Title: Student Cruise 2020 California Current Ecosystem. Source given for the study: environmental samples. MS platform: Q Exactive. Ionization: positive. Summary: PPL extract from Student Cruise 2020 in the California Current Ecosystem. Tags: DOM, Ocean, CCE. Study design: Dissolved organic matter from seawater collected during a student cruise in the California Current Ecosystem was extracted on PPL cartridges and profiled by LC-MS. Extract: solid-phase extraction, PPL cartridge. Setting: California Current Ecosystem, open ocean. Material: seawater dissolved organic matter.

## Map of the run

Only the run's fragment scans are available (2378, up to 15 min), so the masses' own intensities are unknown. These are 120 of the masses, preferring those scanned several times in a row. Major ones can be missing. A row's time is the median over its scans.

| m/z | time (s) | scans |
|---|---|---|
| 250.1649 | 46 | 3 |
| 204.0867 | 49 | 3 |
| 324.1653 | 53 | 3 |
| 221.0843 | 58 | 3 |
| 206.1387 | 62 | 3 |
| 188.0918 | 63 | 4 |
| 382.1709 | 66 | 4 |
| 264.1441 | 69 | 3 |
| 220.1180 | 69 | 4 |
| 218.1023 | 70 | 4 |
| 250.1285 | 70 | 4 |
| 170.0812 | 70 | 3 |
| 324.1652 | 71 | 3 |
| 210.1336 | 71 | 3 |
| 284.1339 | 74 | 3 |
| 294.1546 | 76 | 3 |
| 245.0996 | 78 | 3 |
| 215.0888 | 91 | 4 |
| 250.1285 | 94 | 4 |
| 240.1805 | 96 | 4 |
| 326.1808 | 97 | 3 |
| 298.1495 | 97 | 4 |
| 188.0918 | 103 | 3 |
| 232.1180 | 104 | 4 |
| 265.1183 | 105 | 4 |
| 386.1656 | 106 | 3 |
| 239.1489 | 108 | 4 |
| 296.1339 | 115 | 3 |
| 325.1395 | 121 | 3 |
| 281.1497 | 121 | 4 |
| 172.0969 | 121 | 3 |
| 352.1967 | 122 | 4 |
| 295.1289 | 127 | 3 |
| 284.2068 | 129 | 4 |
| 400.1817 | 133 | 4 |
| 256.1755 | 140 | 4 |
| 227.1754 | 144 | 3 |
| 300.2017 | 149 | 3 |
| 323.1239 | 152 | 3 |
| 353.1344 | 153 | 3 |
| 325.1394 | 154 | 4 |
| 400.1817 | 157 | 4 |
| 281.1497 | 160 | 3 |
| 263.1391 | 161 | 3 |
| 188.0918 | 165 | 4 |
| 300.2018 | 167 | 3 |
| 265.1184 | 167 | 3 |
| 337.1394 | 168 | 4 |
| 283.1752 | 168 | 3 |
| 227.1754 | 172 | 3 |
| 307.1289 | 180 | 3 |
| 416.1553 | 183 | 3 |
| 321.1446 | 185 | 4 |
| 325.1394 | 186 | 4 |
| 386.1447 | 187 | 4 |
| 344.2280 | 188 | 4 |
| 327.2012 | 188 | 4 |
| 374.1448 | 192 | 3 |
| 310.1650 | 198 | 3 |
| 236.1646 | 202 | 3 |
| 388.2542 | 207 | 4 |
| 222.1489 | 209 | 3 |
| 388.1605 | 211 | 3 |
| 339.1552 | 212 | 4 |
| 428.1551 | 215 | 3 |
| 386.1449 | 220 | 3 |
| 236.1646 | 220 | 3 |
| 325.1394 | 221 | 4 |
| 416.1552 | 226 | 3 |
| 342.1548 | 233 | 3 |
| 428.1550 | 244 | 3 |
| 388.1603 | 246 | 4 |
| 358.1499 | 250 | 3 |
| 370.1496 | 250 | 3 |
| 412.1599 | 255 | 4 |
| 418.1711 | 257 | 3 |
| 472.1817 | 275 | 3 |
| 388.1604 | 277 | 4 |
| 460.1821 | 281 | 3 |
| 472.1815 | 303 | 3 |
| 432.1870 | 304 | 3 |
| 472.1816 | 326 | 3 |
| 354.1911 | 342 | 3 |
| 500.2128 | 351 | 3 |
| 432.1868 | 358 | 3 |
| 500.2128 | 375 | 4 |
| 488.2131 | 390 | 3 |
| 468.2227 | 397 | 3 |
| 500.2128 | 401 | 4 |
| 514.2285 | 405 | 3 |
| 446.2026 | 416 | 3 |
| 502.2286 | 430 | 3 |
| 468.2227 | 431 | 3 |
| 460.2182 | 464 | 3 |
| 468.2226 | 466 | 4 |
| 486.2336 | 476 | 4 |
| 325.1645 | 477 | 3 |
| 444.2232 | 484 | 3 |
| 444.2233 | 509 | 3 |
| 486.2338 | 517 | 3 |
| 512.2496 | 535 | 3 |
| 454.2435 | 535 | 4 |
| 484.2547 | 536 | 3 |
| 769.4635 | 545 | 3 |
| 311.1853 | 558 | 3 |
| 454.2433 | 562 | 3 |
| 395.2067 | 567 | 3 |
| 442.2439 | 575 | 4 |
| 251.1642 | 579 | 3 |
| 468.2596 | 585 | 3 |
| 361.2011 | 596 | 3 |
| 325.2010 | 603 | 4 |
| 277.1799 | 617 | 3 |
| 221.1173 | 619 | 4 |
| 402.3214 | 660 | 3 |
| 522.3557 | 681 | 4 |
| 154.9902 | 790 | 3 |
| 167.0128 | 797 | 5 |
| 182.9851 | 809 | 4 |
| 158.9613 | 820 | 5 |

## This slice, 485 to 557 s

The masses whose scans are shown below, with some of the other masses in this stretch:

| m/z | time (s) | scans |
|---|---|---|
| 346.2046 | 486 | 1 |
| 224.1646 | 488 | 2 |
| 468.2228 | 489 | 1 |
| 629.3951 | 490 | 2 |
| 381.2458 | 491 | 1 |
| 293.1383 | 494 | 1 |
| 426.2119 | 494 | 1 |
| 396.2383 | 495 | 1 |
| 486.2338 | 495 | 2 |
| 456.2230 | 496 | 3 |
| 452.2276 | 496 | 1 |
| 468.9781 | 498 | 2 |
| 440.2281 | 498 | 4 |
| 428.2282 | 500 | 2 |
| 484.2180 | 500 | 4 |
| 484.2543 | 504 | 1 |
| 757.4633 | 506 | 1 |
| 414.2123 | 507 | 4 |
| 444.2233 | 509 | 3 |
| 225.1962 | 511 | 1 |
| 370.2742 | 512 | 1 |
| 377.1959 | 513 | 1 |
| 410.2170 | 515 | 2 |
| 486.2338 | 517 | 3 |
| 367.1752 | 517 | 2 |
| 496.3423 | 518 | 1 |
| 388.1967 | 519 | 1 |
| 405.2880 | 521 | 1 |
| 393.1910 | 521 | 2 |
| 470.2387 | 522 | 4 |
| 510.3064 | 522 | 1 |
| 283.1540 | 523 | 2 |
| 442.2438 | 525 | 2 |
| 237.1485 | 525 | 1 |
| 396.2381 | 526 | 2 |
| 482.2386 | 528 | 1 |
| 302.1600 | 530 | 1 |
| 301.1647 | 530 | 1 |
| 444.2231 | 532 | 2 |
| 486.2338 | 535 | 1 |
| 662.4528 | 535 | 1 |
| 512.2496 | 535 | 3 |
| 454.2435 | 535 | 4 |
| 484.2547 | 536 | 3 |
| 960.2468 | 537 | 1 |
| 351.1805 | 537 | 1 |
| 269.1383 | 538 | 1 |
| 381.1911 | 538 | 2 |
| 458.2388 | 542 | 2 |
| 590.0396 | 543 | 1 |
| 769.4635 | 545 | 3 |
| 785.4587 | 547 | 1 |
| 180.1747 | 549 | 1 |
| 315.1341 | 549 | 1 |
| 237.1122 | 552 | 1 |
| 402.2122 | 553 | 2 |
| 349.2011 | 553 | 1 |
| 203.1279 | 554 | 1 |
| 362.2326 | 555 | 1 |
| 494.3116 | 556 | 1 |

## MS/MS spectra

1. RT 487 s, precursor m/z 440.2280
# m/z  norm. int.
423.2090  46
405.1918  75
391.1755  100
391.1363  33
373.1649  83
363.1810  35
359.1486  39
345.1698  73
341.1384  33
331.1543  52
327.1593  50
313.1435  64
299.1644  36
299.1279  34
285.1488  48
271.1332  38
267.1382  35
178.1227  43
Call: The ion is C22H34NO8+. Confidence 1.00.
Fragment ions: 178.1227 C11H16NO+; 299.1644 C19H23O3+; 313.1435 C19H21O4+; 327.1593 C20H23O4+; 331.1543 C19H23O5+; 341.1384 C20H21O5+; 345.1698 C20H25O5+; 363.1810 C20H27O6+; 373.1649 C21H25O6+; 391.1755 C21H27O7+; 405.1918 C22H29O7+

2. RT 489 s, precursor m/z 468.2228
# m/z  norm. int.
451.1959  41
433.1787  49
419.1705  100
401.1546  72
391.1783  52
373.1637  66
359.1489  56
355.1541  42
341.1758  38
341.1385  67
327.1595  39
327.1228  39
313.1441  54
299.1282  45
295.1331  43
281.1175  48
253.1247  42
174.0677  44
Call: C23H34NO9+; most likely C23H30O9 as [M+NH4]+. No structure assigned. Confidence 0.95.
Fragment ions: 174.0677 C11H10O2+•; 327.1595 C20H23O4+; 341.1385 C20H21O5+; 341.1758 C21H25O4+; 355.1541 C21H23O5+; 359.1489 C20H23O6+; 419.1705 C22H27O8+

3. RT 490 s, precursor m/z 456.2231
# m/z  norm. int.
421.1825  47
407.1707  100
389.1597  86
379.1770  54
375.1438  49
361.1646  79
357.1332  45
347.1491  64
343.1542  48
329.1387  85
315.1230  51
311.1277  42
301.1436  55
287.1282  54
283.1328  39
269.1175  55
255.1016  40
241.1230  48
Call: C22H34NO9+; most likely C22H30O9 as [M+NH4]+. No structure assigned. Confidence 0.96.
Fragment ions: 241.1230 C16H17O2+; 311.1277 C19H19O4+; 329.1387 C19H21O5+; 343.1542 C20H23O5+; 347.1491 C19H23O6+; 357.1332 C20H21O6+; 361.1646 C20H25O6+; 375.1438 C20H23O7+; 379.1770 C20H27O7+; 389.1597 C21H25O7+; 407.1707 C21H27O8+

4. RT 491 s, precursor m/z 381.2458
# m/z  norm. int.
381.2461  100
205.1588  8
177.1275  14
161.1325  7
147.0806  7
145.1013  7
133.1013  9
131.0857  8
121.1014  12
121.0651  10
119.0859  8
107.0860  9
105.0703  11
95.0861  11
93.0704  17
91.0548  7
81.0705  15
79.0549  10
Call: Formula only (level 4): ion C22H37O3S+; adduct uncertain.
Fragment ions: 79.0549 C6H7+; 81.0705 C6H9+; 91.0548 C7H7+; 93.0704 C7H9+; 95.0861 C7H11+; 105.0703 C8H9+; 107.0860 C8H11+; 119.0859 C9H11+; 121.0651 C8H9O+; 121.1014 C9H13+; 131.0857 C10H11+; 133.1013 C10H13+; 145.1013 C11H13+; 147.0806 C10H11O+; 161.1325 C12H17+; 177.1275 C12H17O+; 205.1588 C14H21O+; 381.2461 C22H37O3S+ precursor

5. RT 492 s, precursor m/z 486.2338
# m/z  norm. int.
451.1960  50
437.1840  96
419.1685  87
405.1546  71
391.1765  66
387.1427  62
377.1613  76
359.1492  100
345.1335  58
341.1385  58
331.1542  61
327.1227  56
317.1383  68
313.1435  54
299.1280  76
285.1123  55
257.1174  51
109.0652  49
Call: C23H36NO10+; most likely C23H32O10 as [M+NH4]+. No structure assigned. Confidence 0.95.
Fragment ions: 109.0652 C7H9O+; 257.1174 C16H17O3+; 341.1385 C20H21O5+; 359.1492 C20H23O6+; 377.1613 C20H25O7+; 391.1765 C21H27O7+; 405.1546 C21H25O8+

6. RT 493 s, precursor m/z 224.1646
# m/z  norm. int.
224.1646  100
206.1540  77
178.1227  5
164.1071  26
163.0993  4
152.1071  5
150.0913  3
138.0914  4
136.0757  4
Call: C13H22NO2+; most likely C13H21NO2 as [M+H]+. No structure assigned. Confidence 0.85.
Fragment ions: 136.0757 C8H10NO+; 138.0914 C8H12NO+; 150.0913 C9H12NO+; 152.1071 C9H14NO+; 164.1071 C10H14NO+; 178.1227 C11H16NO+; 206.1540 C13H20NO+; 224.1646 C13H22NO2+ precursor

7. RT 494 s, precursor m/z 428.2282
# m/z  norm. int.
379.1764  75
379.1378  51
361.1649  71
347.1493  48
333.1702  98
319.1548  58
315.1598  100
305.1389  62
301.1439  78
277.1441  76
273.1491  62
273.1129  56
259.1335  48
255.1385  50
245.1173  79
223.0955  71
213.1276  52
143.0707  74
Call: C21H34NO8+; most likely C21H30O8 as [M+NH4]+. No structure assigned. Confidence 0.96.
Fragment ions: 143.0707 C7H11O3+; 213.1276 C15H17O+; 277.1441 C16H21O4+; 301.1439 C18H21O4+; 315.1598 C19H23O4+; 319.1548 C18H23O5+; 333.1702 C19H25O5+; 347.1493 C19H23O6+; 361.1649 C20H25O6+; 379.1764 C20H27O7+

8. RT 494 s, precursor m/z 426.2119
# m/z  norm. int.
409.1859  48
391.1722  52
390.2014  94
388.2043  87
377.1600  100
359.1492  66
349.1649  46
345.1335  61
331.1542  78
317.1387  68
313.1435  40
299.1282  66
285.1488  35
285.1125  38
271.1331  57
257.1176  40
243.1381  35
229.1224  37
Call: C21H32NO8+; most likely C21H28O8 as [M+NH4]+. No structure assigned. Confidence 0.98.
Fragment ions: 229.1224 C15H17O2+; 243.1381 C16H19O2+; 285.1488 C18H21O3+; 299.1282 C18H19O4+; 313.1435 C19H21O4+; 317.1387 C18H21O5+; 331.1542 C19H23O5+; 345.1335 C19H21O6+; 349.1649 C19H25O6+; 359.1492 C20H23O6+; 377.1600 C20H25O7+; 409.1859 C21H29O8+

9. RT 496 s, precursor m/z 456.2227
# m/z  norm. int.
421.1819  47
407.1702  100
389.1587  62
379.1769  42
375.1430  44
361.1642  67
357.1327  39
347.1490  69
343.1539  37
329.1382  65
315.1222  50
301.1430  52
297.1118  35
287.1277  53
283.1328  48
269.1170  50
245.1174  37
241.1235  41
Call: C22H34NO9+; most likely C22H30O9 as [M+NH4]+. No structure assigned. Confidence 0.95.
Fragment ions: 241.1235 C16H17O2+; 245.1174 C15H17O3+; 329.1382 C19H21O5+; 343.1539 C20H23O5+; 347.1490 C19H23O6+; 379.1769 C20H27O7+; 407.1702 C21H27O8+

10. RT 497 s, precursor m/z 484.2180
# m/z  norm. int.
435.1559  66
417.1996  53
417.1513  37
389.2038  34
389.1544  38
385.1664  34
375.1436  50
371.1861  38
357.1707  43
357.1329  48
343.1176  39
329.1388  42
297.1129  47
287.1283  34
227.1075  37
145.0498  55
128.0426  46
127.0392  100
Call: The ion is C23H34NO10+. Confidence 0.96.
Fragment ions: 127.0392 C6H7O3+; 145.0498 C6H9O4+; 227.1075 C15H15O2+; 287.1283 C17H19O4+; 357.1707 C21H25O5+; 371.1861 C22H27O5+; 375.1436 C20H23O7+; 385.1664 C22H25O6+; 417.1996 C19H31NO9+•

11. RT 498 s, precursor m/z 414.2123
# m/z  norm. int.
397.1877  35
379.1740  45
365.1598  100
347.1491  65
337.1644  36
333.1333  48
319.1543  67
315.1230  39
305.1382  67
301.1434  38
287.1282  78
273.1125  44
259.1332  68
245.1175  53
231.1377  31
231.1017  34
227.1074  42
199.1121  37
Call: C20H32NO8+; most likely C20H28O8 as [M+NH4]+. No structure assigned. Confidence 0.98.
Fragment ions: 199.1121 C14H15O+; 227.1074 C15H15O2+; 231.1377 C15H19O2+; 287.1282 C17H19O4+; 301.1434 C18H21O4+; 305.1382 C17H21O5+; 315.1230 C18H19O5+; 319.1543 C18H23O5+; 333.1333 C18H21O6+; 337.1644 C18H25O6+; 347.1491 C19H23O6+; 365.1598 C19H25O7+; 397.1877 C20H29O8+

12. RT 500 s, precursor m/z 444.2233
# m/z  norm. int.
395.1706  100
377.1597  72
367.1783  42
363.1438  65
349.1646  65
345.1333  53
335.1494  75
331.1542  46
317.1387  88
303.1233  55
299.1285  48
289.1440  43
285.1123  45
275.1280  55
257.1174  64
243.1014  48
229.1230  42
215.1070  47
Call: C21H34NO9+; most likely C21H30O9 as [M+NH4]+. No structure assigned. Confidence 0.98.
Fragment ions: 215.1070 C14H15O2+; 229.1230 C15H17O2+; 243.1014 C15H15O3+; 299.1285 C18H19O4+; 317.1387 C18H21O5+; 331.1542 C19H23O5+; 335.1494 C18H23O6+; 345.1333 C19H21O6+; 349.1646 C19H25O6+; 363.1438 C19H23O7+; 377.1597 C20H25O7+; 395.1706 C20H27O8+

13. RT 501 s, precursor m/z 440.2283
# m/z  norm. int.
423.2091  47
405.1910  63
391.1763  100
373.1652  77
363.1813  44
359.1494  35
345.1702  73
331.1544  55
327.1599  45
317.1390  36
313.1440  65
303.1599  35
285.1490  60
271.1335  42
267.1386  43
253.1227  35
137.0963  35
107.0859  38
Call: C22H34NO8+; most likely C22H30O8 as [M+NH4]+. No structure assigned. Confidence 0.95.
Fragment ions: 107.0859 C8H11+; 137.0963 C9H13O+; 303.1599 C18H23O4+; 313.1440 C19H21O4+; 327.1599 C20H23O4+; 331.1544 C19H23O5+; 345.1702 C20H25O5+; 359.1494 C20H23O6+; 363.1813 C20H27O6+; 373.1652 C21H25O6+; 391.1763 C21H27O7+; 405.1910 C22H29O7+

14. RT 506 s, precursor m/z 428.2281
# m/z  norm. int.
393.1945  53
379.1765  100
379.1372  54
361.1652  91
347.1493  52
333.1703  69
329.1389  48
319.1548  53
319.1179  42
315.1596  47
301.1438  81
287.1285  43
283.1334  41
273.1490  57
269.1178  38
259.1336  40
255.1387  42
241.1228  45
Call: C21H34NO8+; most likely C21H30O8 as [M+NH4]+. No structure assigned. Confidence 0.98.
Fragment ions: 283.1334 C18H19O3+; 301.1438 C18H21O4+; 315.1596 C19H23O4+; 319.1548 C18H23O5+; 329.1389 C19H21O5+; 333.1703 C19H25O5+; 347.1493 C19H23O6+; 361.1652 C20H25O6+; 379.1765 C20H27O7+

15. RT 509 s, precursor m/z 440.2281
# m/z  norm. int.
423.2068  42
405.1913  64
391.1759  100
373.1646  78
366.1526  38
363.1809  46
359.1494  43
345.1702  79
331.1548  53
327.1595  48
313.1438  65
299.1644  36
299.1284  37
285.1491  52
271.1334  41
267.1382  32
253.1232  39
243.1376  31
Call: C22H34NO8+; most likely C22H30O8 as [M+NH4]+. No structure assigned. Confidence 0.95.
Fragment ions: 243.1376 C16H19O2+; 299.1644 C19H23O3+; 313.1438 C19H21O4+; 327.1595 C20H23O4+; 331.1548 C19H23O5+; 345.1702 C20H25O5+; 359.1494 C20H23O6+; 363.1809 C20H27O6+; 373.1646 C21H25O6+; 391.1759 C21H27O7+; 405.1913 C22H29O7+

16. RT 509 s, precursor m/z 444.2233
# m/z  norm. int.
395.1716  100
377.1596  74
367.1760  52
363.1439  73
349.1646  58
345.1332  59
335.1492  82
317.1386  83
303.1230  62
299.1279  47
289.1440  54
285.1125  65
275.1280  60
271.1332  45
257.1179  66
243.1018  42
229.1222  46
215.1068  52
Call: C21H34NO9+; most likely C21H30O9 as [M+NH4]+. No structure assigned. Confidence 0.96.
Fragment ions: 215.1068 C14H15O2+; 229.1222 C15H17O2+; 243.1018 C15H15O3+; 299.1279 C18H19O4+; 317.1386 C18H21O5+; 335.1492 C18H23O6+; 345.1332 C19H21O6+; 349.1646 C19H25O6+; 363.1439 C19H23O7+; 367.1760 C19H27O7+; 377.1596 C20H25O7+; 395.1716 C20H27O8+

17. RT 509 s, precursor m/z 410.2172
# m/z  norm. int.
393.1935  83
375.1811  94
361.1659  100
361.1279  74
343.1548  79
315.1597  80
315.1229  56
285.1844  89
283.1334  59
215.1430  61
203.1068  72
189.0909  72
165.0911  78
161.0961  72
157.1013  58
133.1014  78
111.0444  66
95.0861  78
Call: The ion is C21H32NO7+. Confidence 0.99.
Fragment ions: 95.0861 C7H11+; 111.0444 C6H7O2+; 133.1014 C10H13+; 157.1013 C12H13+; 161.0961 C11H13O+; 165.0911 C10H13O2+; 189.0909 C12H13O2+; 203.1068 C13H15O2+; 215.1430 C15H19O+; 283.1334 C18H19O3+; 315.1229 C18H19O5+; 315.1597 C19H23O4+; 343.1548 C20H23O5+; 361.1659 C20H25O6+; 375.1811 C21H27O6+

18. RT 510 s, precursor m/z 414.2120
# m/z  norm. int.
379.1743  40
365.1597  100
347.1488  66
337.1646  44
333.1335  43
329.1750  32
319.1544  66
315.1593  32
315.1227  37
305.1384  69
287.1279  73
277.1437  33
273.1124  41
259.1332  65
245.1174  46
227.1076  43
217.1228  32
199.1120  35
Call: C20H32NO8+; most likely C20H28O8 as [M+NH4]+. No structure assigned. Confidence 0.97.
Fragment ions: 199.1120 C14H15O+; 217.1228 C14H17O2+; 227.1076 C15H15O2+; 277.1437 C16H21O4+; 287.1279 C17H19O4+; 305.1384 C17H21O5+; 315.1227 C18H19O5+; 315.1593 C19H23O4+; 319.1544 C18H23O5+; 333.1335 C18H21O6+; 337.1646 C18H25O6+; 347.1488 C19H23O6+; 365.1597 C19H25O7+

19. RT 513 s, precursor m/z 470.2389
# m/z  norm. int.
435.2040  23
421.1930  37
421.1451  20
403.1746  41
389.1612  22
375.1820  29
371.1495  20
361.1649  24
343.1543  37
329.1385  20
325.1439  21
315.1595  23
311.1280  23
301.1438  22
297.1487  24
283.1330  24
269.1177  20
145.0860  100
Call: C23H36NO9+; most likely C23H32O9 as [M+NH4]+. No structure assigned. Confidence 0.97.
Fragment ions: 145.0860 C7H13O3+; 325.1439 C20H21O4+; 343.1543 C20H23O5+; 361.1649 C20H25O6+; 371.1495 C21H23O6+; 375.1820 C21H27O6+; 389.1612 C21H25O7+

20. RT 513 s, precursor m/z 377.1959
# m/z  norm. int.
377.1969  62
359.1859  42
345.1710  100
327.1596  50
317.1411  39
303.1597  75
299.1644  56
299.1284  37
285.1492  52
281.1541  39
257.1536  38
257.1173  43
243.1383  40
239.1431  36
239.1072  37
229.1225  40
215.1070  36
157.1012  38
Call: The ion is C21H29O6+. Confidence 1.00.
Fragment ions: 157.1012 C12H13+; 215.1070 C14H15O2+; 229.1225 C15H17O2+; 239.1431 C17H19O+; 243.1383 C16H19O2+; 257.1173 C16H17O3+; 257.1536 C17H21O2+; 281.1541 C19H21O2+; 285.1492 C18H21O3+; 299.1284 C18H19O4+; 299.1644 C19H23O3+; 303.1597 C18H23O4+; 327.1596 C20H23O4+; 345.1710 C20H25O5+; 359.1859 C21H27O5+; 377.1969 C21H29O6+ precursor

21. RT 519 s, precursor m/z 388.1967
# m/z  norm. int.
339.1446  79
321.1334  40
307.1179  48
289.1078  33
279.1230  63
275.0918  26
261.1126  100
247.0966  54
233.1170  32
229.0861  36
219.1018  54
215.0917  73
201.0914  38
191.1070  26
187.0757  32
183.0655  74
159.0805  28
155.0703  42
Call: C18H30NO8+; most likely C18H26O8 as [M+NH4]+. No structure assigned. Confidence 0.95.
Fragment ions: 155.0703 C8H11O3+; 159.0805 C11H11O+; 183.0655 C9H11O4+; 187.0757 C12H11O2+; 191.1070 C12H15O2+; 201.0914 C13H13O2+; 215.0917 C10H15O5+; 261.1126 C15H17O4+; 275.0918 C15H15O5+; 279.1230 C15H19O5+; 289.1078 C16H17O5+; 307.1179 C16H19O6+; 321.1334 C17H21O6+; 339.1446 C17H23O7+

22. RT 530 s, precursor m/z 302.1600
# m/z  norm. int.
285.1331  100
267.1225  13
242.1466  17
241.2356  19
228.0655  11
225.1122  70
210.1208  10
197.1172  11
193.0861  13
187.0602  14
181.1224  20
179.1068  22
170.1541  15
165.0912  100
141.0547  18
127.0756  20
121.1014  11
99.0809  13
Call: C14H24NO6+; most likely C14H20O6 as [M+NH4]+. No structure assigned. Confidence 0.95.
Fragment ions: 99.0809 C6H11O+; 121.1014 C9H13+; 127.0756 C7H11O2+; 141.0547 C7H9O3+; 165.0912 C10H13O2+; 170.1541 C10H20NO+; 179.1068 C11H15O2+; 181.1224 C11H17O2+; 187.0602 C8H11O5+; 193.0861 C11H13O3+; 197.1172 C11H17O3+; 225.1122 C12H17O4+; 267.1225 C14H19O5+; 285.1331 C14H21O6+

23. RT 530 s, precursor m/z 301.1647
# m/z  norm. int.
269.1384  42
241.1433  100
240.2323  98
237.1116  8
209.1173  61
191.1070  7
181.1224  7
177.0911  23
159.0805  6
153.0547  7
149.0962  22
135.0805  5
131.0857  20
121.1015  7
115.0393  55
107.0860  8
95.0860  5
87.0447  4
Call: C15H25O6+; most likely C15H24O6 as [M+H]+. No structure assigned. Confidence 0.99.
Fragment ions: 87.0447 C4H7O2+; 95.0860 C7H11+; 107.0860 C8H11+; 115.0393 C5H7O3+; 121.1015 C9H13+; 131.0857 C10H11+; 135.0805 C9H11O+; 149.0962 C10H13O+; 153.0547 C8H9O3+; 159.0805 C11H11O+; 181.1224 C11H17O2+; 191.1070 C12H15O2+; 209.1173 C12H17O3+; 241.1433 C13H21O4+; 269.1384 C14H21O5+

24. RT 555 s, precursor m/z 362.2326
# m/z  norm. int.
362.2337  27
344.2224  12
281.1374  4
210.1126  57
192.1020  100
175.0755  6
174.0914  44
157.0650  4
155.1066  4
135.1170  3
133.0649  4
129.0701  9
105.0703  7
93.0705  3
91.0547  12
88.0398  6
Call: The ion is C21H32NO4+. Confidence 0.99.
Fragment ions: 88.0398 C3H6NO2+; 91.0547 C7H7+; 105.0703 C8H9+; 129.0701 C10H9+; 174.0914 C11H12NO+; 175.0755 C11H11O2+; 192.1020 C11H14NO2+; 210.1126 C11H16NO3+; 344.2224 C21H30NO3+; 362.2337 C21H32NO4+ precursor

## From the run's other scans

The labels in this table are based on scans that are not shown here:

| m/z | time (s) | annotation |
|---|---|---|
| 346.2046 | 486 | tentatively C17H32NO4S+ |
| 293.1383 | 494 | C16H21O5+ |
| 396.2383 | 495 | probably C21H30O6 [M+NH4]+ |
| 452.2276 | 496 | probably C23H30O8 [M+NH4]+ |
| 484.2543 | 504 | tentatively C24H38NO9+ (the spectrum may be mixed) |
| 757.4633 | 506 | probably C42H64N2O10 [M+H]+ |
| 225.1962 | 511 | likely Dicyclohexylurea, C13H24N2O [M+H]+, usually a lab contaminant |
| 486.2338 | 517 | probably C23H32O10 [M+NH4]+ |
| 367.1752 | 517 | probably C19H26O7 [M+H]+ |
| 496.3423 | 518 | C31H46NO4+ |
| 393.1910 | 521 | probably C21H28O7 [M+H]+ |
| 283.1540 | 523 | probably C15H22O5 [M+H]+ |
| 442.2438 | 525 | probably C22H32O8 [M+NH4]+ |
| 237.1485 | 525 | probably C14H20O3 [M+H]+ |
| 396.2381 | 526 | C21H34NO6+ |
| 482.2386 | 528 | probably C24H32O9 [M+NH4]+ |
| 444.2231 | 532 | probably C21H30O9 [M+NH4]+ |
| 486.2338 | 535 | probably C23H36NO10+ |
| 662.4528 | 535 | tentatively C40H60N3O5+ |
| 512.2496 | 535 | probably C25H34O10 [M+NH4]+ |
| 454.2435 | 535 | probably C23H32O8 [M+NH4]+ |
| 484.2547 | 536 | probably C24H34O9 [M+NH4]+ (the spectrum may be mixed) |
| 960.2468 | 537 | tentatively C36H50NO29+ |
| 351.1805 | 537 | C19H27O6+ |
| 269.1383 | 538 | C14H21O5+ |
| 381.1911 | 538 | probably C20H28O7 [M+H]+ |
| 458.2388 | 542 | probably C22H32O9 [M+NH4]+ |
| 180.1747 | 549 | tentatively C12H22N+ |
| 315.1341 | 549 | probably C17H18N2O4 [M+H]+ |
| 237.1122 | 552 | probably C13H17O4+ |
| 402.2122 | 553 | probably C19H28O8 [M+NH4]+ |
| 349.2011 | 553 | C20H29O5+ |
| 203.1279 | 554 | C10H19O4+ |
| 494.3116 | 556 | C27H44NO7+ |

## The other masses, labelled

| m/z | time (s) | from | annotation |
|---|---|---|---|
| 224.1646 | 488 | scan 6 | probably C13H21NO2 [M+H]+ |
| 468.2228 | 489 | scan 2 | probably C23H30O9 [M+NH4]+ |
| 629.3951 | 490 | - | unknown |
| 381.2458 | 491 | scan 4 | C22H37O3S+ |
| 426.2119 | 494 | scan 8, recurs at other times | probably C21H28O8 [M+NH4]+ (perhaps background, or a peak's tail) |
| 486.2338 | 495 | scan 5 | probably C23H32O10 [M+NH4]+ |
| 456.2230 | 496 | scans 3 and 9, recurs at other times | probably C22H30O9 [M+NH4]+ (perhaps background, or a peak's tail) |
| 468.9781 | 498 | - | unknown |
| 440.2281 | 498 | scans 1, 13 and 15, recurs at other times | probably C22H30O8 [M+NH4]+ (perhaps background, or a peak's tail) |
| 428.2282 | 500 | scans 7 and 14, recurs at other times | probably C21H30O8 [M+NH4]+ (perhaps background, or a peak's tail) |
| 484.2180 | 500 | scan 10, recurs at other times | C23H34NO10+ (perhaps background, or a peak's tail) |
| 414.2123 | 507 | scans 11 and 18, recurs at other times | probably C20H28O8 [M+NH4]+ (perhaps background, or a peak's tail) |
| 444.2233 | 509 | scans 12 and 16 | probably C21H30O9 [M+NH4]+ |
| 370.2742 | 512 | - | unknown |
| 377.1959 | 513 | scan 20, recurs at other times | C21H29O6+ (perhaps background, or a peak's tail) |
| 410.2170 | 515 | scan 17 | C21H32NO7+ |
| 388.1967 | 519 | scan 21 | probably C18H26O8 [M+NH4]+ |
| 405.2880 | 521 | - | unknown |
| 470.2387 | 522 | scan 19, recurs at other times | probably C23H32O9 [M+NH4]+ (perhaps background, or a peak's tail) |
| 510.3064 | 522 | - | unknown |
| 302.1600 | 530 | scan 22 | probably C14H20O6 [M+NH4]+ |
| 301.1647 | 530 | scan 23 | probably C15H24O6 [M+H]+ |
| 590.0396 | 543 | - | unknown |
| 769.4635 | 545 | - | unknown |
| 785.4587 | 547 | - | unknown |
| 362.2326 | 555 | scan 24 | C21H32NO4+ |